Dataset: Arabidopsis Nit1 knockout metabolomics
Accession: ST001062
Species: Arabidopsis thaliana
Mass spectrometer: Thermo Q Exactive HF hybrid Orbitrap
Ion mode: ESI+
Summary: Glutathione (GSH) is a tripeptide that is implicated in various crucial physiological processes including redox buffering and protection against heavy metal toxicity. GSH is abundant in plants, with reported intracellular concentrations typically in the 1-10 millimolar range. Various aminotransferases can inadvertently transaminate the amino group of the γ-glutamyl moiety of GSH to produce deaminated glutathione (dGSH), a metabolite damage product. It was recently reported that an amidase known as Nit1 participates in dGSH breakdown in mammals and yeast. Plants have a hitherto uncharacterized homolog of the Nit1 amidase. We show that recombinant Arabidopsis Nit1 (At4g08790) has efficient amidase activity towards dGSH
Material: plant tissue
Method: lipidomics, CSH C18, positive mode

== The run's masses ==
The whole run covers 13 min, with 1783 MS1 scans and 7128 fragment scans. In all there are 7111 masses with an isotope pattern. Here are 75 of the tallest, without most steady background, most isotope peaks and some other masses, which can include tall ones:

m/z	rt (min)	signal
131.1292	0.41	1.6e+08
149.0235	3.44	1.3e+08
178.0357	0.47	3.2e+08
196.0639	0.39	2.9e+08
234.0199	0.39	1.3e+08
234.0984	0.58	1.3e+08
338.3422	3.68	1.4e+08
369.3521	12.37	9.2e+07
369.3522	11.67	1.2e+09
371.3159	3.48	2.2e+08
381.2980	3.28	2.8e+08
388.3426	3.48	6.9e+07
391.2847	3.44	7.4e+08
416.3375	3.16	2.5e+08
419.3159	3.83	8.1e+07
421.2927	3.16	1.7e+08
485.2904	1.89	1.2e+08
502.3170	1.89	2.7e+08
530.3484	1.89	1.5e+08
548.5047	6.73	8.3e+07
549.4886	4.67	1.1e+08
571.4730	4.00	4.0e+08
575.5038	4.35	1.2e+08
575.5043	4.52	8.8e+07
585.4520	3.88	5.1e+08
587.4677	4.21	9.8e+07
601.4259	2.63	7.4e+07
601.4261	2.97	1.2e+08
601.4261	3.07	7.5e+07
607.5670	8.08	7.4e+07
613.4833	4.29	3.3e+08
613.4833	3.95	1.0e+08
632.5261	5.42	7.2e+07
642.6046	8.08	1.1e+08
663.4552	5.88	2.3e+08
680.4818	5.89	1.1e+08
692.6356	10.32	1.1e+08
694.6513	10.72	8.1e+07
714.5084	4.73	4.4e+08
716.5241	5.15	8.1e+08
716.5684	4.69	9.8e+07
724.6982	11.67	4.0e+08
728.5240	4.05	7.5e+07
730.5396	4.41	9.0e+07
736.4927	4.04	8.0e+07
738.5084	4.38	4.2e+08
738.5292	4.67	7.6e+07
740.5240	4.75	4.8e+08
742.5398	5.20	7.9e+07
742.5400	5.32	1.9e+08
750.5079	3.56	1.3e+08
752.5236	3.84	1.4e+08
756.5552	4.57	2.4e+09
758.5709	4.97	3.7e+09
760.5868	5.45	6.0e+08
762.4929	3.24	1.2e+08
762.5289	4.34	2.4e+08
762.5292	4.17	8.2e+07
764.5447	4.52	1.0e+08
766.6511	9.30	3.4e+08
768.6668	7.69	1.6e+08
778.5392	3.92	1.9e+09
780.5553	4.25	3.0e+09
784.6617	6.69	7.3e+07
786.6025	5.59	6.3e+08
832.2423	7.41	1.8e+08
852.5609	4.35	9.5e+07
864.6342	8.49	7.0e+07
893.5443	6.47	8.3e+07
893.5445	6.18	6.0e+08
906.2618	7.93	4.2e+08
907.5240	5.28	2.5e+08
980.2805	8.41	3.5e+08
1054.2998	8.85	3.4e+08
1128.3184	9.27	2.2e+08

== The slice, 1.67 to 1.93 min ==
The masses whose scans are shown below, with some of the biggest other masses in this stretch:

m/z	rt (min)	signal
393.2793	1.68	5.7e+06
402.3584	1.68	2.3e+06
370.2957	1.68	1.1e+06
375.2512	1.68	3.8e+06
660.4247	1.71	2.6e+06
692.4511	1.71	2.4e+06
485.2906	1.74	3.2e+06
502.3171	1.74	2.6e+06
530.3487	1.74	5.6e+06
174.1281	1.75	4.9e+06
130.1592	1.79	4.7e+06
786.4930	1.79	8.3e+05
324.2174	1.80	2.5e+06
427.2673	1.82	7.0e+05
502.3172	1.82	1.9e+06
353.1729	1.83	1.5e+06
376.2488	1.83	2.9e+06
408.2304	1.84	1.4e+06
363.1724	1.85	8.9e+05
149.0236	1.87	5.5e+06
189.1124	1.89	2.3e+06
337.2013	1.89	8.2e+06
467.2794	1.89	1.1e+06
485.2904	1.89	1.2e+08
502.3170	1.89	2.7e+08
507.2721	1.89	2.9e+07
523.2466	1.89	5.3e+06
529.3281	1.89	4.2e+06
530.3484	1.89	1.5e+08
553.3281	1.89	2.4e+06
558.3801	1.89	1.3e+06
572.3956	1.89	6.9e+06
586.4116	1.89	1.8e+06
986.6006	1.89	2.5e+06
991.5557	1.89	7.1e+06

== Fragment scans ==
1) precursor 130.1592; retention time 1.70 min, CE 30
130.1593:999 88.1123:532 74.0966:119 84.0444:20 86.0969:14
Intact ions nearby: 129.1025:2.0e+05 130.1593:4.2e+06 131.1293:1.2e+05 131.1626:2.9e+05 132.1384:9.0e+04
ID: The ion is C8H20N+. (p = 1.00). Class: Organonitrogen compounds.
Assigned peaks: 130.1593 C8H20N+ (precursor); 88.1123 C5H14N+; 74.0966 C4H12N+

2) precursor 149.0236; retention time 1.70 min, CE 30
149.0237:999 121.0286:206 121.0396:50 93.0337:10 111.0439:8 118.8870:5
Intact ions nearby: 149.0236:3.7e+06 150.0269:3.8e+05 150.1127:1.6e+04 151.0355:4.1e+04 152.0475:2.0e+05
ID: The ion is C8H5O3+. (p = 1.00).
Assigned peaks: 149.0237 C8H5O3+ (precursor); 121.0286 C7H5O2+; 93.0337 C6H5O+

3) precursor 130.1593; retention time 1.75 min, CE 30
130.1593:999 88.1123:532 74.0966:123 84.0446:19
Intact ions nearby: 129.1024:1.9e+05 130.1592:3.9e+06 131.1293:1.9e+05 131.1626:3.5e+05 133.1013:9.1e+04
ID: The ion is C8H20N+. (p = 1.00). Class: Organonitrogen compounds.
Assigned peaks: 130.1593 C8H20N+ (precursor); 88.1123 C5H14N+; 74.0966 C4H12N+

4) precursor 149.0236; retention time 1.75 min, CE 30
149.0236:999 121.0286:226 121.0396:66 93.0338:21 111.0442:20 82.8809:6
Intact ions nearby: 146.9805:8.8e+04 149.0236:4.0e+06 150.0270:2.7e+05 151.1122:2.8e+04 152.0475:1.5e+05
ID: The ion is C8H5O3+. (p = 1.00).
Assigned peaks: 149.0236 C8H5O3+ (precursor); 121.0286 C7H5O2+; 93.0338 C6H5O+

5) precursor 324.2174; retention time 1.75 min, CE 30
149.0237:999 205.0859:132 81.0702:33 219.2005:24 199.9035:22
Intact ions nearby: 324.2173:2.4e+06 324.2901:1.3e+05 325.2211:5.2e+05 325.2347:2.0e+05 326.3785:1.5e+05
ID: The ion is C18H30NO4+. (p = 0.98). Class: Benzene and substituted derivatives.
Assigned peaks: 149.0237 C8H5O3+

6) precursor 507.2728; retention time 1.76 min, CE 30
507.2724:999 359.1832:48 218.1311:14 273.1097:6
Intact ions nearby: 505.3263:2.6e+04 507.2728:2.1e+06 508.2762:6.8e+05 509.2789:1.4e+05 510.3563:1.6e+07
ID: The ion is C29H40NaO6+. (p = 0.95).
Ranked candidates for C29H40O6 [M+Na]+: CCCc1ccc(C2OC(C(O)CO)C3OC(c4ccc(CCC)cc4)OC(CCC)C3O2)cc1 0.37; none of these 0.63
Assigned peaks: 507.2724 C29H40NaO6+ (precursor); 359.1832 C19H28NaO5+; 273.1097 C14H18NaO4+; 218.1311 C14H18O2+•

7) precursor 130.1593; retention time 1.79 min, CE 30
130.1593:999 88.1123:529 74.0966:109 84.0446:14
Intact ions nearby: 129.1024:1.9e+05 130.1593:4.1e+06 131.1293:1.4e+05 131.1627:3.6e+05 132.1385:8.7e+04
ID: The ion is C8H20N+. (p = 1.00). Class: Organonitrogen compounds.
Assigned peaks: 130.1593 C8H20N+ (precursor); 88.1123 C5H14N+; 74.0966 C4H12N+

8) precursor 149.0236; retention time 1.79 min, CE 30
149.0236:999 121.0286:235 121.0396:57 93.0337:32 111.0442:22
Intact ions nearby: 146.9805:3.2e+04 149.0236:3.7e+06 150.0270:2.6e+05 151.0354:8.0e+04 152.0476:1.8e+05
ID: The ion is C8H5O3+. (p = 1.00).
Assigned peaks: 149.0236 C8H5O3+ (precursor); 121.0286 C7H5O2+; 93.0337 C6H5O+

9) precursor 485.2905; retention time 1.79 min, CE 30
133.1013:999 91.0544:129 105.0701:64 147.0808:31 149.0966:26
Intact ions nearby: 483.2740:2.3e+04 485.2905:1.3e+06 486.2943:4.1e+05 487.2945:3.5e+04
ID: Appears at about the same time as scan 6, and together they fit one molecule, C29H40O6, as [M+Na]+ there and [M+H]+ here. Level 3: C29H40O6 | [M+H]+ | CCCc1ccc(C2OC(C(O)CO)C3OC(c4ccc(CCC)cc4)OC(CCC)C3O2)cc1 or isomer. Class: Benzenoids / Benzene and substituted derivatives.
Assigned peaks: 149.0966 C10H13O+; 147.0808 C10H11O+; 133.1013 C10H13+; 105.0701 C8H9+; 91.0544 C7H7+

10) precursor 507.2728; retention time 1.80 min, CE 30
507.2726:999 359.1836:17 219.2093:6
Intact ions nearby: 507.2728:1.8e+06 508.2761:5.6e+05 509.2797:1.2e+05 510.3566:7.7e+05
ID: Elutes with scan 9, and the two masses fit one molecule, C29H40O6, as [M+H]+ there and [M+Na]+ here. That would make the ion C29H40NaO6+.
Assigned peaks: 507.2726 C29H40NaO6+ (precursor); 359.1836 C19H28NaO5+

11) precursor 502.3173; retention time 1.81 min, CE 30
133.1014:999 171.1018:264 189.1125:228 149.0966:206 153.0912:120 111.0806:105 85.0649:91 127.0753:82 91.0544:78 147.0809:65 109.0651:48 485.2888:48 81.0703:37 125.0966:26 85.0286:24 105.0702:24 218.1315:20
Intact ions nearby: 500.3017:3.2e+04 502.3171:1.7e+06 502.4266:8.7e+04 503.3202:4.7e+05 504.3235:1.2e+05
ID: Level 3: C29H40O6 | [M+NH4]+ | CCCc1ccc(C2OC(C(O)CO)C3OC(c4ccc(CCC)cc4)OC(CCC)C3O2)cc1 or isomer. Belongs to Benzenoids > Benzene and substituted derivatives.
Assigned peaks: 189.1125 C9H17O4+; 171.1018 C9H15O3+; 153.0912 C9H13O2+; 149.0966 C10H13O+; 147.0809 C10H11O+; 133.1014 C10H13+; 109.0651 C7H9O+; 105.0702 C8H9+; 91.0544 C7H7+; 85.0649 C5H9O+

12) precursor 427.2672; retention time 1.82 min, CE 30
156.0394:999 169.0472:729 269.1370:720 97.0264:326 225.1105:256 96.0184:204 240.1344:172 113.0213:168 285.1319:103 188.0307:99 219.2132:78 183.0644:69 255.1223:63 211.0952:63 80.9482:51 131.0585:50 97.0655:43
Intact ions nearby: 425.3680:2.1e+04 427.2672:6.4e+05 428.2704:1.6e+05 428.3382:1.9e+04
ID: Likely formula C21H40O7 ([M+Na]+, ion C21H40NaO7+). (p = 0.72).
Assigned peaks: 285.1319 C12H22NaO6+; 269.1370 C12H22NaO5+; 225.1105 C10H18NaO4+; 211.0952 C9H16NaO4+; 169.0472 C6H10NaO4+; 113.0213 C3H6NaO3+; 97.0655 C6H9O+; 97.0264 C3H6NaO2+

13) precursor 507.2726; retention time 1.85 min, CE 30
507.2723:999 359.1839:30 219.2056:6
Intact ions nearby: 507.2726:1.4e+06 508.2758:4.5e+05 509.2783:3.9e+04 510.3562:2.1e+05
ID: Elutes with scan 9, and the two masses fit one molecule, C29H40O6, as [M+H]+ there and [M+Na]+ here. That would make the ion C29H40NaO6+.
Assigned peaks: 507.2723 C29H40NaO6+ (precursor); 359.1839 C19H28NaO5+

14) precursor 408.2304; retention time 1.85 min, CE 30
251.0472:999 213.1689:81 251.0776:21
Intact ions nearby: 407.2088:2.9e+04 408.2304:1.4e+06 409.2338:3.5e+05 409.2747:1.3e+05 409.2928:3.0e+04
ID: Likely Isodecyl diphenyl phosphate, CC(C)CCCCCCCOP(=O)(Oc1ccccc1)Oc1ccccc1 or a close isomer (C22H31O4P, [M+NH4]+). (p = 0.72). Class: Organic phosphoric acids and derivatives.
Ranked candidates for C22H31O4P [M+NH4]+: Isodecyl diphenyl phosphate, CC(C)CCCCCCCOP(=O)(Oc1ccccc1)Oc1ccccc1 0.23; none of these 0.77
Assigned peaks: 251.0472 C12H12O4P+

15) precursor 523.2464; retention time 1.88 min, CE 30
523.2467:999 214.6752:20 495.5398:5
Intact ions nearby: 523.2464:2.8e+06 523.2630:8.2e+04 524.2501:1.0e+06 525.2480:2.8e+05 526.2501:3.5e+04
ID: Elutes with scan 9, and together they fit one molecule, C29H40O6, as [M+H]+ there and [M+K]+ here. The ion is then C29H40KO6+.

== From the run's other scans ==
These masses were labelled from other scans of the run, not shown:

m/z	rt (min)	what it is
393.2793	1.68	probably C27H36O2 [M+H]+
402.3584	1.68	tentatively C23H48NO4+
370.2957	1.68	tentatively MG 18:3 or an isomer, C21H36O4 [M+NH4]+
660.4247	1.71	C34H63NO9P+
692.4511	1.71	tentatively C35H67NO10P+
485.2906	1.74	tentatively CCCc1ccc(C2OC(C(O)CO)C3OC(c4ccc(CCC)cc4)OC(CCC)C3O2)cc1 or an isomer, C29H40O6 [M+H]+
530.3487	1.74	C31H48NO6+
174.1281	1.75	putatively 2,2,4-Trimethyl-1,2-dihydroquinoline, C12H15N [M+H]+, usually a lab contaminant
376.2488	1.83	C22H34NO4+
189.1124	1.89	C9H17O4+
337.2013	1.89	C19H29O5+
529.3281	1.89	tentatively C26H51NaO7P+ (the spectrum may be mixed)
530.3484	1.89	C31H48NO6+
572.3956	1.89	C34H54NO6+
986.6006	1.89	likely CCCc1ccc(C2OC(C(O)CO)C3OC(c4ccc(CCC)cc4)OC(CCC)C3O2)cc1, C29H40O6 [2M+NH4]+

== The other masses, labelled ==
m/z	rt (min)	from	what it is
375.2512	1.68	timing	probably [M+Na]+ of the molecule that gives 370.2957 (tentatively MG 18:3 or an isomer)
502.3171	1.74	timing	probably [M+NH4]+ of the molecule that gives 485.2906 (C29H40O6)
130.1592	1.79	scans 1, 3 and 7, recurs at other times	C8H20N+ (perhaps background, or a peak's tail)
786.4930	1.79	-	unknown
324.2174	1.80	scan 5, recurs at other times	C18H30NO4+ (perhaps background, or a peak's tail)
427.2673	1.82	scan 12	probably C21H40O7 [M+Na]+
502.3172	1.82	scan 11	tentatively CCCc1ccc(C2OC(C(O)CO)C3OC(c4ccc(CCC)cc4)OC(CCC)C3O2)cc1 or an isomer, C29H40O6 [M+NH4]+
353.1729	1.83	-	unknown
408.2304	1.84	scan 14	likely Isodecyl diphenyl phosphate or an isomer, C22H31O4P [M+NH4]+, usually a lab contaminant
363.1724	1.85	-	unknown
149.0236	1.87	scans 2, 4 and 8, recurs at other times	C8H5O3+ (perhaps background, or a peak's tail)
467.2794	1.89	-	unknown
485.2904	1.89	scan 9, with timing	probably [M+H]+ of the molecule that gives 986.6006 (C29H40O6)
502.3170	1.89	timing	probably [M+NH4]+ of the molecule that gives 986.6006 (C29H40O6)
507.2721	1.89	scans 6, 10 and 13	C29H40NaO6+, which with 523.2466 fits [M+Na]+ of C29H40O6
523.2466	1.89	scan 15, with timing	probably [M+K]+ of the molecule that gives 507.2721 (C29H40O6)
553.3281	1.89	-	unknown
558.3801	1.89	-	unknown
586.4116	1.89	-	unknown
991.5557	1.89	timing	probably [2M+Na]+ of the molecule that gives 986.6006 (C29H40O6)

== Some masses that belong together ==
- At 1.68 min, 2 masses probably come from one molecule, tentatively MG 18:3 or an isomer (C21H36O4): 370.2957 [M+NH4]+ and 375.2512 [M+Na]+.
- At 1.74 min, 2 masses probably come from one molecule, tentatively CCCc1ccc(C2OC(C(O)CO)C3OC(c4ccc(CCC)cc4)OC(CCC)C3O2)cc1 or an isomer (C29H40O6): 485.2906 [M+H]+ and 502.3171 [M+NH4]+.
- At 1.89 min, 4 masses probably come from one molecule, likely CCCc1ccc(C2OC(C(O)CO)C3OC(c4ccc(CCC)cc4)OC(CCC)C3O2)cc1 (C29H40O6): 986.6006 [2M+NH4]+, 485.2904 [M+H]+, 502.3170 [M+NH4]+ and 991.5557 [2M+Na]+.
- At 1.89 min, 2 masses probably come from one molecule, C29H40O6: 507.2721 [M+Na]+ and 523.2466 [M+K]+.